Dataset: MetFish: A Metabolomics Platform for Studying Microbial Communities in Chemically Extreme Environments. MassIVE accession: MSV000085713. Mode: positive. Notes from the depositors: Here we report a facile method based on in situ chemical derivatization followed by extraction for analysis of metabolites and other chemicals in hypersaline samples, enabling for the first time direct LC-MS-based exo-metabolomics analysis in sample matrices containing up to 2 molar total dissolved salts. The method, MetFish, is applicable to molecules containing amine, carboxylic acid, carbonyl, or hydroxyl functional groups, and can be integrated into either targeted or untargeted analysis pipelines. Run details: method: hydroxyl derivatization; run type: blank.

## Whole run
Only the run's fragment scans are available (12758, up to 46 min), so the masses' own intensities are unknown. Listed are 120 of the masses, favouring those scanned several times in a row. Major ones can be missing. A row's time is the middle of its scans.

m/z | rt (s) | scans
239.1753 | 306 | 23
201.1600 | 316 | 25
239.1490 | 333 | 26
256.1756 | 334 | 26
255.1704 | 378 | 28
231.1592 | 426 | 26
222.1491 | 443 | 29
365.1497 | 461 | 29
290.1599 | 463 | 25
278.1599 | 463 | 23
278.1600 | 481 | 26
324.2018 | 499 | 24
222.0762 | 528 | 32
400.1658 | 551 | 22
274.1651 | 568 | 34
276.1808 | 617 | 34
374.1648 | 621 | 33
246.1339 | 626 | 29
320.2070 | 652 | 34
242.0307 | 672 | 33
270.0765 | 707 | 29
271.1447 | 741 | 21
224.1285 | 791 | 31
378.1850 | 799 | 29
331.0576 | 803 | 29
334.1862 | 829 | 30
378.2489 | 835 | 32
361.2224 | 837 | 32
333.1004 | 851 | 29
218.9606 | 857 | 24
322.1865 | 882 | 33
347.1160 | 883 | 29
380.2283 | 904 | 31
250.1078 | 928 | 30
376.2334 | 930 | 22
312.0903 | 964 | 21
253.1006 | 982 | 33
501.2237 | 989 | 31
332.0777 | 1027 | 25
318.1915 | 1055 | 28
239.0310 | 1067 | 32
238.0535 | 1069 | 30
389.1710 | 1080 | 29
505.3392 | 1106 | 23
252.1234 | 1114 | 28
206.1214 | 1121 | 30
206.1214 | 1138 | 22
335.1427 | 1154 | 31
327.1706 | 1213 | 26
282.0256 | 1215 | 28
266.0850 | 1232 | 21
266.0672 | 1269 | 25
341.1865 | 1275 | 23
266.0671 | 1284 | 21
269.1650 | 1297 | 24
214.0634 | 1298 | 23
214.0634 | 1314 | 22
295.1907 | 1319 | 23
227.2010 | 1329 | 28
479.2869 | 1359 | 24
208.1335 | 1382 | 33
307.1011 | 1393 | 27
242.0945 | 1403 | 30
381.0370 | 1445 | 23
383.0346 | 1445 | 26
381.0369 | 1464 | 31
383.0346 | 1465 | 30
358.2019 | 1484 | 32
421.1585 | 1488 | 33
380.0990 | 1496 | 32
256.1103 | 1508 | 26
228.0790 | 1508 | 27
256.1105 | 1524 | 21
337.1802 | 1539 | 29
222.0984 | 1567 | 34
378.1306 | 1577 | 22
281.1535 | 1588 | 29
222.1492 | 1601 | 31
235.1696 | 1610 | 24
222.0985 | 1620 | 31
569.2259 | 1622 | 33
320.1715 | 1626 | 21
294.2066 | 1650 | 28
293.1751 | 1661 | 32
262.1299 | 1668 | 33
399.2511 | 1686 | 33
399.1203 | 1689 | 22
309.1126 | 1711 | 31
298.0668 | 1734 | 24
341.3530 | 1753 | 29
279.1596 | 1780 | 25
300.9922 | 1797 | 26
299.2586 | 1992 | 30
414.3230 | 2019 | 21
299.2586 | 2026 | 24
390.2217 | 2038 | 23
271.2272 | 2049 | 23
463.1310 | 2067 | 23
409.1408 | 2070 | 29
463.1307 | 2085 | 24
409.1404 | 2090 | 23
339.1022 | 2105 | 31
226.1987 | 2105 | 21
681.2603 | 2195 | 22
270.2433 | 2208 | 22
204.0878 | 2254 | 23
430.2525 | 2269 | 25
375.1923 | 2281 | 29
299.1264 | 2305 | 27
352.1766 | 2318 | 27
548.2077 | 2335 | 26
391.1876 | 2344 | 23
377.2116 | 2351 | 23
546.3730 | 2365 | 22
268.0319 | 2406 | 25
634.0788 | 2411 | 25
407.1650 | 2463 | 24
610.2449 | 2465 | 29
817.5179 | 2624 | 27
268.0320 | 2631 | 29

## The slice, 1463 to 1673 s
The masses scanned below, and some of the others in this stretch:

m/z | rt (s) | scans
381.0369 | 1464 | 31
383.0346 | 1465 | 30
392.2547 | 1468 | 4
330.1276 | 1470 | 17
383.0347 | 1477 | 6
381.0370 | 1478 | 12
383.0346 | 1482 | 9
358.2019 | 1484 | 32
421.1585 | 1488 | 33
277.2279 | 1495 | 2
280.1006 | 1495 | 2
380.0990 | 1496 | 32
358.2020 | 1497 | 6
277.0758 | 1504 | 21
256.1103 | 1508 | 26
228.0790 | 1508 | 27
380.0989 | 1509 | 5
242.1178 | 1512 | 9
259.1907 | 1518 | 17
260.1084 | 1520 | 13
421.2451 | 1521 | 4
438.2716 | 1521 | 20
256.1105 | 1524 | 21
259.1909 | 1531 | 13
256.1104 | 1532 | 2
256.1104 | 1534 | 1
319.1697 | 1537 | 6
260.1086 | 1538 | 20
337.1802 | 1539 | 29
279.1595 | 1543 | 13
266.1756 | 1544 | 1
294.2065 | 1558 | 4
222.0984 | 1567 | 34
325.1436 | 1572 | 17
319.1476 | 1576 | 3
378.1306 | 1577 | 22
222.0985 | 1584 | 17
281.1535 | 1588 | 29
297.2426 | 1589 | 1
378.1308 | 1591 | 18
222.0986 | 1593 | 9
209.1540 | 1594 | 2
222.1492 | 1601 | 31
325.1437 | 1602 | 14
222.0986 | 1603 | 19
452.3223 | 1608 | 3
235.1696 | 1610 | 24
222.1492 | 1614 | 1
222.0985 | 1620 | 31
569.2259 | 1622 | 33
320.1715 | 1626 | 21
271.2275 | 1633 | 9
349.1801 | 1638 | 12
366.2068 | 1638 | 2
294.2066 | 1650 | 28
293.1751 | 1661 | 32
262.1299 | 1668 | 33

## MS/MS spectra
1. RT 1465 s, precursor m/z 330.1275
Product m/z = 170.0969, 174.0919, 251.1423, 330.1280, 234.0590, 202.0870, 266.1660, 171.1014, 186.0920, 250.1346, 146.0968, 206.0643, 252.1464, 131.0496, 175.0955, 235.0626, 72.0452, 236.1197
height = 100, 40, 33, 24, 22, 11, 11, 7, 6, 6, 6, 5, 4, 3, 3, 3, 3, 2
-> C17H20N3O2S+; most likely C17H19N3O2S as [M+H]+. No structure assigned. (p = 0.99). Likely class: Naphthalenes.
Annotated peaks: 146.0968 C10H12N+; 170.0969 C12H12N+; 174.0919 C11H12NO+; 186.0920 C12H12NO+; 202.0870 C12H12NO2+; 206.0643 C11H12NOS+; 234.0590 C12H12NO2S+ (C5H8N2 lost); 250.1346 C16H16N3+ (CH4O2S lost); 251.1423 C16H17N3+•; 266.1660 C17H20N3+ (O2S lost); 330.1280 precursor
Chance of each structure for C17H19N3O2S [M+H]+: 0.15 Cc1cc(C)n(S(=O)(=O)c2cccc3c(N(C)C)cccc23)n1 (in silico); 0.85 not listed

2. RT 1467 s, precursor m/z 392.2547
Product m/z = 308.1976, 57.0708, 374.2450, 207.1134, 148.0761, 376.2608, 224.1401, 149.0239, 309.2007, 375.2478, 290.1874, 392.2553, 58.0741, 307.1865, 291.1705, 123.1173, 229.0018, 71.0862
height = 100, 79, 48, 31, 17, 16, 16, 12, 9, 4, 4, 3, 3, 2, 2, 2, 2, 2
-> C21H34N3O4+; most likely C21H33N3O4 as [M+H]+. No structure assigned. (p = 0.75).
Annotated peaks: 57.0708 C4H9+; 148.0761 C9H10NO+; 149.0239 C8H5O3+; 207.1134 C11H15N2O2+; 224.1401 C11H18N3O2+; 290.1874 C16H24N3O2+; 308.1976 C16H26N3O3+ (C5H8O lost); 374.2450 C21H32N3O3+ (H2O lost); 392.2553 precursor
Chance of each structure for C21H33N3O4 [M+H]+: 0.19 CC(C)(C)C(=O)Nc1cc(NC(=O)C(C)(C)C)c(O)c(NC(=O)C(C)(C)C)c1 (in silico); 0.81 not listed

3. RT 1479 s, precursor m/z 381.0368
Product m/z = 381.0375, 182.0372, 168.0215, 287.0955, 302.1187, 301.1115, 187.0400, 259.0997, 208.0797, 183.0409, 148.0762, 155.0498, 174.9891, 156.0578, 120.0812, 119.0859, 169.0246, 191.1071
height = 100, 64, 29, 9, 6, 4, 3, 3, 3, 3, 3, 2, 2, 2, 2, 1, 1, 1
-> Ion formula probably C17H19BrClN2O+. (p = 0.53).
Annotated peaks: 168.0215 C8H7ClNO+; 182.0372 C9H9ClNO+; 287.0955 C16H16ClN2O+ (CH3Br lost); 301.1115 C17H18ClN2O+ (HBr lost); 381.0375 precursor

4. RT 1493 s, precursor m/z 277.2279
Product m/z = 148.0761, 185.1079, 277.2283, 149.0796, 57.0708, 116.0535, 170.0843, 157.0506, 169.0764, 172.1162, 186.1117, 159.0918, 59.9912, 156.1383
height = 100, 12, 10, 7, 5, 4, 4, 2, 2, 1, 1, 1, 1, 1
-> Ion formula probably C17H29N2O+. (p = 0.50).
Annotated peaks: 57.0708 C4H9+; 148.0761 C9H10NO+; 277.2283 precursor

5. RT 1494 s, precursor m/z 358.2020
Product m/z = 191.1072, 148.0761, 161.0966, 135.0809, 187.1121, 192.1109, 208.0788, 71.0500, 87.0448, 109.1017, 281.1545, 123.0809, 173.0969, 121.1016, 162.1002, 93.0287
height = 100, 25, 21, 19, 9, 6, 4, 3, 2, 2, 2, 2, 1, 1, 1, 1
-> Composition C21H28NO4+; not identified further. (p = 1.00).
Annotated peaks: 135.0809 C9H11O+; 161.0966 C11H13O+; 187.1121 C13H15O+; 191.1072 C12H15O2+

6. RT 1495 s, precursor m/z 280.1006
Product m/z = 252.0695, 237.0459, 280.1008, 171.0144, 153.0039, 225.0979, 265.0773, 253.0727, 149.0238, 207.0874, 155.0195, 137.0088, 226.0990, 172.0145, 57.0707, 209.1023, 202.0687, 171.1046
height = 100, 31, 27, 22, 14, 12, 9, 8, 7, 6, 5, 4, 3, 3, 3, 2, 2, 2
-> Tentative formulas, best first: C8H19NNaO8+ 0.17. Losses from the precursor: C2H4 to 252.0695.

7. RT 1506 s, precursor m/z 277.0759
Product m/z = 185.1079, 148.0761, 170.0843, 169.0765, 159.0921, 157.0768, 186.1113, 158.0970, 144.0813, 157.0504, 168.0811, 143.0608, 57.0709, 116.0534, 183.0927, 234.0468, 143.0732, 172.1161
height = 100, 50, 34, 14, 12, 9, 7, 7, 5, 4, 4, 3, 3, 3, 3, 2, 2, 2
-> Tentative formulas, best first: C12H13N4O2S+ 0.69. Top candidate: [M+H]+ of C12H12N4O2S. If C12H13N4O2S+: fragments: 185.1079 C12H13N2+, 169.0765 C11H9N2+, 159.0921 C10H11N2+, 158.0970 C11H12N+, 157.0768 C10H9N2+, 148.0761 C9H10NO+, 144.0813 C10H10N+.

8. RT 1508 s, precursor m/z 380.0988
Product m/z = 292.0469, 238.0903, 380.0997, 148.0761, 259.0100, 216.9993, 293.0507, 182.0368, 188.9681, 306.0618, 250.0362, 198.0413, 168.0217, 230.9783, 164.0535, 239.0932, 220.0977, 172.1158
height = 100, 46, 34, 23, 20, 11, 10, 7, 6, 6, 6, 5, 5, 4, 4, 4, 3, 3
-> Tentative formulas, best first: C17H17F2N3O3P+ 0.10.

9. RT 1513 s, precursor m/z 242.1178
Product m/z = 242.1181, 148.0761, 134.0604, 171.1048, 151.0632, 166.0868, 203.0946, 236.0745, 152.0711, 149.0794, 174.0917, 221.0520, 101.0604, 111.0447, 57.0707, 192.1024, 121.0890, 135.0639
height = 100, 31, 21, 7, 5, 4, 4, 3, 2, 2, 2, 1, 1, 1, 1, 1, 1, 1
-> Composition C15H16NO2+; not identified further. (p = 1.00).
Annotated peaks: 134.0604 C8H8NO+; 148.0761 C9H10NO+ (C6H6O lost); 151.0632 C8H9NO2+•; 152.0711 C8H10NO2+ (C7H6 lost); 166.0868 C9H12NO2+ (C6H4 lost); 171.1048 C12H13N+•; 174.0917 C11H12NO+ (C4H4O lost); 203.0946 C12H13NO2+•; 242.1181 precursor

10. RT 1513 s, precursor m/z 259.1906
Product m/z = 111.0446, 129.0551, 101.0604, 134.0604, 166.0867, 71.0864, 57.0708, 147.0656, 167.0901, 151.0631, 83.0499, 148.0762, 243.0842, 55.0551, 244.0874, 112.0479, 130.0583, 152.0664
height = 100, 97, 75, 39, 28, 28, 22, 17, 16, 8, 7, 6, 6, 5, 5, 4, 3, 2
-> Tentatively Mono(2-ethylhexyl) adipate, CCCCC(CC)COC(=O)CCCCC(=O)O or a related isomer (C14H26O4, [M+H]+). (p = 0.57).
Annotated peaks: 55.0551 C4H7+; 57.0708 C4H9+; 71.0864 C5H11+; 83.0499 C5H7O+; 101.0604 C5H9O2+; 111.0446 C6H7O2+; 129.0551 C6H9O3+; 147.0656 C6H11O4+
Chance of each structure for C14H26O4 [M+H]+: 0.11 Mono(2-ethylhexyl) adipate, CCCCC(CC)COC(=O)CCCCC(=O)O; 0.89 not listed

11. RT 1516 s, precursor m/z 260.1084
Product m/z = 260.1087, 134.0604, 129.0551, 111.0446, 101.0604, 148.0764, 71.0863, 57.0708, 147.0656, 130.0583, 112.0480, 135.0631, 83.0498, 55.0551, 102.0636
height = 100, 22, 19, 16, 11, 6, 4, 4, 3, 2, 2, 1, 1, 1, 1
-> Small ions: 101.0604 C5H9O2+, 71.0863 C5H11+, 57.0708 C4H9+.

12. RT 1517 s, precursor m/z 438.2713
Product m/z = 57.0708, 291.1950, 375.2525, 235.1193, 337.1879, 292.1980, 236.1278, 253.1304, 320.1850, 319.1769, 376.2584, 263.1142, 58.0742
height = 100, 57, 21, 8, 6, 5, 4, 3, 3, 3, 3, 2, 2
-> C21H36N5O5+; most likely C21H32N4O5 as [M+NH4]+. No structure assigned. (p = 0.84).
Annotated peaks: 57.0708 C4H9+; 235.1193 C11H15N4O2+; 291.1950 C16H25N3O2+•; 337.1879 C16H25N4O4+
Chance of each structure for C21H32N4O5 [M+NH4]+: 0.13 CC(C)(C)C(=O)Nc1cc(NC(=O)C(C)(C)C)c([N+](=O)[O-])cc1NC(=O)C(C)(C)C (in silico); 0.87 not listed

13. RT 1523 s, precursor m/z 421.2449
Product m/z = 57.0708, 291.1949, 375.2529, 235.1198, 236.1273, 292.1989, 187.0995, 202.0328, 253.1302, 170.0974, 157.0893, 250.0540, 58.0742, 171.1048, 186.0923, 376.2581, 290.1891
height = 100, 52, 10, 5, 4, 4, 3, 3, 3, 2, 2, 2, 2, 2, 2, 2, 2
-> Elutes with scan 12, and together they fit one molecule, C21H32N4O5, as [M+NH4]+ there and [M+H]+ here. The ion is then C21H33N4O5+.
Annotated peaks: 57.0708 C4H9+; 235.1198 C11H15N4O2+; 291.1949 C16H25N3O2+•
Chance of each structure for C21H32N4O5 [M+H]+: 0.20 CC(C)(C)C(=O)Nc1cc(NC(=O)C(C)(C)C)c([N+](=O)[O-])cc1NC(=O)C(C)(C)C (in silico); 0.80 not listed

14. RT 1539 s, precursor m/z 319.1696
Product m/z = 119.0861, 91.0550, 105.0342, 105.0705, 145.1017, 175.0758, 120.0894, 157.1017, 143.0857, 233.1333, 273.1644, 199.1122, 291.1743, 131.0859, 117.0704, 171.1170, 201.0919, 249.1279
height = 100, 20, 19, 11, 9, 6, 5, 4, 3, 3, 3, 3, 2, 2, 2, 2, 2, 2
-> Composition C22H23O2+; not identified further. (p = 0.92).
Annotated peaks: 91.0550 C7H7+; 105.0342 C7H5O+; 105.0705 C8H9+; 119.0861 C9H11+; 145.1017 C11H13+; 157.1017 C12H13+; 175.0758 C11H11O2+

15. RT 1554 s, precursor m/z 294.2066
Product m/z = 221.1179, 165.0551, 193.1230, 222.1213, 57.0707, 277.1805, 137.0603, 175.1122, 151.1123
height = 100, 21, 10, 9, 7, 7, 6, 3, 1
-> C17H28NO3+; most likely C17H24O3 as [M+NH4]+. No structure assigned. (p = 0.91).
Annotated peaks: 57.0707 C4H9+; 137.0603 C8H9O2+; 165.0551 C9H9O3+; 193.1230 C12H17O2+; 221.1179 C13H17O3+ (C4H11N lost); 277.1805 C17H25O3+ (NH3 lost)

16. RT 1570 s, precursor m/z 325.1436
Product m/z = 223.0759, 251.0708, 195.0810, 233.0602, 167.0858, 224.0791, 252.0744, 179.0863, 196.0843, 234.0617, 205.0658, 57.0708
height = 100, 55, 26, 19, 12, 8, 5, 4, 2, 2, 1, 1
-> C20H21O4+; most likely C20H20O4 as [M+H]+. No structure assigned. (p = 0.96).
Annotated peaks: 167.0858 C13H11+; 195.0810 C14H11O+; 223.0759 C15H11O2+; 251.0708 C16H11O3+ (C4H10O lost)
Chance of each structure for C20H20O4 [M+H]+: 0.18 diethyl (E)-2,3-diphenylbut-2-enedioate, CCOC(=O)C(=C(C(=O)OCC)c1ccccc1)c1ccccc1; 0.82 not listed

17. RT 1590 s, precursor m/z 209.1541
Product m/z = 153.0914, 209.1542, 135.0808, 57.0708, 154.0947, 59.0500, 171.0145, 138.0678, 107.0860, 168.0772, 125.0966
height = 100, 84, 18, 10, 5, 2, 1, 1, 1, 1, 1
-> Composition C13H21O2+; not identified further. (p = 0.98).
Annotated peaks: 57.0708 C4H9+; 135.0808 C9H11O+ (C4H10O lost); 153.0914 C9H13O2+ (C4H8 lost); 209.1542 precursor

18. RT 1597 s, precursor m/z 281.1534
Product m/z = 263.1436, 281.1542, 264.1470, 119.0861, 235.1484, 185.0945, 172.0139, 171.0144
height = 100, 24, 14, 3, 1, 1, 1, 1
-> C19H21O2+; most likely C19H20O2 as [M+H]+. No structure assigned. (p = 0.98).
Annotated peaks: 263.1436 C19H19O+ (H2O lost); 281.1542 precursor

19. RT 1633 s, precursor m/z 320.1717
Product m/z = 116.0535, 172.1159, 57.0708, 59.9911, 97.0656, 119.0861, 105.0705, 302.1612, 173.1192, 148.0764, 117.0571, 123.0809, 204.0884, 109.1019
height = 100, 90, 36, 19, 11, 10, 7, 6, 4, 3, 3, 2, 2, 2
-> C15H30NO2S2+; most likely C15H29NO2S2 as [M+H]+. No structure assigned. (p = 0.95).
Annotated peaks: 57.0708 C4H9+; 59.9911 CH2NS+; 97.0656 C6H9O+; 105.0705 C8H9+; 116.0535 C5H10NS+; 119.0861 C9H11+; 172.1159 C9H18NS+; 302.1612 C15H28NOS2+ (H2O lost)

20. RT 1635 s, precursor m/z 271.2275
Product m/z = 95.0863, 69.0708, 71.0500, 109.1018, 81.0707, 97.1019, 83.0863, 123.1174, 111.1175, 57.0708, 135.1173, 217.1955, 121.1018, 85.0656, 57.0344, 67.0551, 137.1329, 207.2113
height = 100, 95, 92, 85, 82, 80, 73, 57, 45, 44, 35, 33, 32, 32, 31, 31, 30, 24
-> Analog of FA 16:1; mass difference +15.9949, +O. 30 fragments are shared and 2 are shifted. Ion C16H31O3+, neutral C16H30O3. Most simply an extra oxygen (hydroxylated or oxidized form), position undetermined. The link is tentative.
Annotated peaks: 57.0344 C3H5O+; 57.0708 C4H9+; 67.0551 C5H7+; 69.0708 C5H9+; 71.0500 C4H7O+; 81.0707 C6H9+; 83.0863 C6H11+; 85.0656 C5H9O+; 95.0863 C7H11+; 97.1019 C7H13+; 109.1018 C8H13+; 111.1175 C8H15+; 121.1018 C9H13+; 123.1174 C9H15+; 135.1173 C10H15+; 137.1329 C10H17+

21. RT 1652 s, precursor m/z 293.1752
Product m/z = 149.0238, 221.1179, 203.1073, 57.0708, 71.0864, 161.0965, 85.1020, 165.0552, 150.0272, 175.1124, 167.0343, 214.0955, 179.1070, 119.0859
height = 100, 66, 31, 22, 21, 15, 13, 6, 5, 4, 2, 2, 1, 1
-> C17H25O4+; most likely C17H24O4 as [M+H]+. No structure assigned. (p = 0.98).
Annotated peaks: 57.0708 C4H9+; 71.0864 C5H11+; 85.1020 C6H13+; 149.0238 C8H5O3+; 161.0965 C11H13O+; 165.0552 C9H9O3+; 175.1124 C12H15O+; 203.1073 C13H15O2+ (C4H10O2 lost); 221.1179 C13H17O3+ (C4H8O lost)
Chance of each structure for C17H24O4 [M+H]+: 0.11 monoisononyl phthalate, CC(C)CCCCCCOC(=O)c1ccccc1C(=O)O; 0.09 2-nonoxycarbonylbenzoic acid, CCCCCCCCCOC(=O)c1ccccc1C(=O)O; 0.80 not listed

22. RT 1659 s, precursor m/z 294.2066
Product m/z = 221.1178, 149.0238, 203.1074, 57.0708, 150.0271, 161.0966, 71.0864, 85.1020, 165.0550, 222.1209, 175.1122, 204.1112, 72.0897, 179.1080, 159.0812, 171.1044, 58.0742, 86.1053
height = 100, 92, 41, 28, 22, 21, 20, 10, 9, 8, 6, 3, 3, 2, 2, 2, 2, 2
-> C17H28NO3+; most likely C17H24O3 as [M+NH4]+. No structure assigned. (p = 0.99).
Annotated peaks: 57.0708 C4H9+; 71.0864 C5H11+; 85.1020 C6H13+; 149.0238 C8H5O3+; 161.0966 C11H13O+; 165.0550 C9H9O3+; 175.1122 C12H15O+; 221.1178 C13H17O3+ (C4H11N lost)

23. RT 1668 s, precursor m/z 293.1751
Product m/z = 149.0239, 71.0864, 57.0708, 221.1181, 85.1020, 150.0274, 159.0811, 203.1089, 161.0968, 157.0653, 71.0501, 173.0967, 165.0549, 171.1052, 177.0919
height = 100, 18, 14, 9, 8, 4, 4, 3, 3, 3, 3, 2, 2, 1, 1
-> C17H25O4+; most likely C17H24O4 as [M+H]+. No structure assigned. (p = 0.99). Likely class: Benzene and substituted derivatives.
Annotated peaks: 57.0708 C4H9+; 71.0864 C5H11+; 85.1020 C6H13+; 149.0239 C8H5O3+; 221.1181 C13H17O3+ (C4H8O lost)
Chance of each structure for C17H24O4 [M+H]+: 0.11 monoisononyl phthalate, CC(C)CCCCCCOC(=O)c1ccccc1C(=O)O; 0.09 2-nonoxycarbonylbenzoic acid, CCCCCCCCCOC(=O)c1ccccc1C(=O)O; 0.80 not listed

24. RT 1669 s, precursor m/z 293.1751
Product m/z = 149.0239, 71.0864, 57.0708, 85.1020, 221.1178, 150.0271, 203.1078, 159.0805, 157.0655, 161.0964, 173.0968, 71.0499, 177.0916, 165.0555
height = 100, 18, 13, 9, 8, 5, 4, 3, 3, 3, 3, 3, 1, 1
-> C17H25O4+; most likely C17H24O4 as [M+H]+. No structure assigned. (p = 0.99).
Annotated peaks: 57.0708 C4H9+; 71.0864 C5H11+; 85.1020 C6H13+; 149.0239 C8H5O3+; 221.1178 C13H17O3+ (C4H8O lost)
Chance of each structure for C17H24O4 [M+H]+: 0.11 monoisononyl phthalate, CC(C)CCCCCCOC(=O)c1ccccc1C(=O)O; 0.09 2-nonoxycarbonylbenzoic acid, CCCCCCCCCOC(=O)c1ccccc1C(=O)O; 0.80 not listed

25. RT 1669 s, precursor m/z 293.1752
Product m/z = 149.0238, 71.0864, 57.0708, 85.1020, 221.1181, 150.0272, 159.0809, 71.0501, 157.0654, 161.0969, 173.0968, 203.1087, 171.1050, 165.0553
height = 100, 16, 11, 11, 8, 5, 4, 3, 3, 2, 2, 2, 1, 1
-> C17H25O4+; most likely C17H24O4 as [M+H]+. No structure assigned. (p = 0.99).
Annotated peaks: 57.0708 C4H9+; 71.0864 C5H11+; 85.1020 C6H13+; 149.0238 C8H5O3+; 221.1181 C13H17O3+ (C4H8O lost)
Chance of each structure for C17H24O4 [M+H]+: 0.11 monoisononyl phthalate, CC(C)CCCCCCOC(=O)c1ccccc1C(=O)O; 0.09 2-nonoxycarbonylbenzoic acid, CCCCCCCCCOC(=O)c1ccccc1C(=O)O; 0.80 not listed

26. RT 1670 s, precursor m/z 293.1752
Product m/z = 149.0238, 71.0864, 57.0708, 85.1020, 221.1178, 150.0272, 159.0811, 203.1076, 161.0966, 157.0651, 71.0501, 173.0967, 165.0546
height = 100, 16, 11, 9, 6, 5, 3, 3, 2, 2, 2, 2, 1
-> C17H25O4+; most likely C17H24O4 as [M+H]+. No structure assigned. (p = 0.99). Likely class: Benzene and substituted derivatives.
Annotated peaks: 57.0708 C4H9+; 71.0864 C5H11+; 85.1020 C6H13+; 149.0238 C8H5O3+; 221.1178 C13H17O3+ (C4H8O lost)
Chance of each structure for C17H24O4 [M+H]+: 0.11 monoisononyl phthalate, CC(C)CCCCCCOC(=O)c1ccccc1C(=O)O; 0.09 2-nonoxycarbonylbenzoic acid, CCCCCCCCCOC(=O)c1ccccc1C(=O)O; 0.80 not listed

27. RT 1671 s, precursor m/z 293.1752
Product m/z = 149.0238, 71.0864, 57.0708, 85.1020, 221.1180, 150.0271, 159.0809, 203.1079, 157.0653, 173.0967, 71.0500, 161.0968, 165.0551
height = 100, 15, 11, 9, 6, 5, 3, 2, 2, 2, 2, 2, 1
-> C17H25O4+; most likely C17H24O4 as [M+H]+. No structure assigned. (p = 0.99).
Annotated peaks: 57.0708 C4H9+; 71.0864 C5H11+; 85.1020 C6H13+; 149.0238 C8H5O3+; 221.1180 C13H17O3+ (C4H8O lost)
Chance of each structure for C17H24O4 [M+H]+: 0.11 monoisononyl phthalate, CC(C)CCCCCCOC(=O)c1ccccc1C(=O)O; 0.09 2-nonoxycarbonylbenzoic acid, CCCCCCCCCOC(=O)c1ccccc1C(=O)O; 0.80 not listed

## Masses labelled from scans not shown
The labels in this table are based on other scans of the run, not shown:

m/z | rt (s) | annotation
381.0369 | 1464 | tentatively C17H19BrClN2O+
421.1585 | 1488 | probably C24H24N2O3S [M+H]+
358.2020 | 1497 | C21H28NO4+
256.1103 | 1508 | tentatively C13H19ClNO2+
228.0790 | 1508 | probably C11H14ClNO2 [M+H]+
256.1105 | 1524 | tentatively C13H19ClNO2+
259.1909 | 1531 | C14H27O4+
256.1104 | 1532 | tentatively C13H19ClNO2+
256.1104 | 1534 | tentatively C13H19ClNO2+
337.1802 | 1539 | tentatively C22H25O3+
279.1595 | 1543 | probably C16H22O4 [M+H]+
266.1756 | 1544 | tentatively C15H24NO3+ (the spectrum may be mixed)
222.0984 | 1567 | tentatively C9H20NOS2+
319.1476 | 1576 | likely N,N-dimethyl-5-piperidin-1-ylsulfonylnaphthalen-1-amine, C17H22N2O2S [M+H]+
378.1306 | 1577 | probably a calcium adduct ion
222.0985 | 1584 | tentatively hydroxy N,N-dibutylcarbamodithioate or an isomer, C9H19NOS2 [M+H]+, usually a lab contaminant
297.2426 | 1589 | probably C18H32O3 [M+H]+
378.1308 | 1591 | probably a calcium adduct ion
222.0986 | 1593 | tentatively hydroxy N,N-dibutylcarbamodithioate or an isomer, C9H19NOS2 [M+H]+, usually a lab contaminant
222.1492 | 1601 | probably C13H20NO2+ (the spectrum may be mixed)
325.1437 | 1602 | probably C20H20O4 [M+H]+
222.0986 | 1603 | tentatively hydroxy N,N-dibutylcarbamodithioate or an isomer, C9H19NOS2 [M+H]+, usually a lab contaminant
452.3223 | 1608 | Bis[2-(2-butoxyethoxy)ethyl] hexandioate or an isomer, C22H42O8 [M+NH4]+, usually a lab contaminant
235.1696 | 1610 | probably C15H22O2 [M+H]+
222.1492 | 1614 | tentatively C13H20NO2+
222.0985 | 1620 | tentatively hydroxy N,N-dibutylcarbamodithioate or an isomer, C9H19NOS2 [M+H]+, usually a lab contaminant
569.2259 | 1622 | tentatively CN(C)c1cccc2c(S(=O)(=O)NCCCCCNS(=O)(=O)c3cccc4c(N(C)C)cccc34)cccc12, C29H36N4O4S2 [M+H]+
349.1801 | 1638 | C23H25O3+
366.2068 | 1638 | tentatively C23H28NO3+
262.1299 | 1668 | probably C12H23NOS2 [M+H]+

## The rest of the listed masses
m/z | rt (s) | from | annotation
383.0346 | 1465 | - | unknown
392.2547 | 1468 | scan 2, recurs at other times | probably C21H33N3O4 [M+H]+ (perhaps background, or a peak's tail)
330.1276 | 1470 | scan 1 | probably C17H19N3O2S [M+H]+
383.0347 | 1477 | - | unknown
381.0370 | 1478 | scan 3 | tentatively C17H19BrClN2O+
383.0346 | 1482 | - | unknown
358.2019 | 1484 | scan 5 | C21H28NO4+
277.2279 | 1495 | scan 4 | tentatively C17H29N2O+
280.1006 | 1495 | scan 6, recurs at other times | unknown (perhaps background, or a peak's tail)
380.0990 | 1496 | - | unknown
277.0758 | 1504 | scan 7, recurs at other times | unknown (perhaps background, or a peak's tail)
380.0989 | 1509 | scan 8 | unknown
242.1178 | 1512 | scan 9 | C15H16NO2+
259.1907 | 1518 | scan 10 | tentatively Mono(2-ethylhexyl) adipate or an isomer, C14H26O4 [M+H]+, usually a lab contaminant
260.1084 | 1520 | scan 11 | unknown
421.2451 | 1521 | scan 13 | probably C21H32N4O5 [M+H]+
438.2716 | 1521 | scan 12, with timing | probably [M+NH4]+ of the molecule that gives 421.2451 (C21H32N4O5)
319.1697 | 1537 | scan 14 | C22H23O2+
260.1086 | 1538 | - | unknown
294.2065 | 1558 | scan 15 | probably C17H24O3 [M+NH4]+
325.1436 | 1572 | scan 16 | probably C20H20O4 [M+H]+
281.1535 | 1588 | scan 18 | probably C19H20O2 [M+H]+
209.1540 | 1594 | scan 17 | C13H21O2+
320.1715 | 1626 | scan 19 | probably C15H29NO2S2 [M+H]+
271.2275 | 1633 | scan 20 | C16H31O3+
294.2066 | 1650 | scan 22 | probably C17H24O3 [M+NH4]+
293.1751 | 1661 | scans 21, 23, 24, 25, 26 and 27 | probably C17H24O4 [M+H]+

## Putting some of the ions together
- At 1521 s, 2 masses probably come from one molecule, C21H32N4O5: 421.2451 [M+H]+ and 438.2716 [M+NH4]+.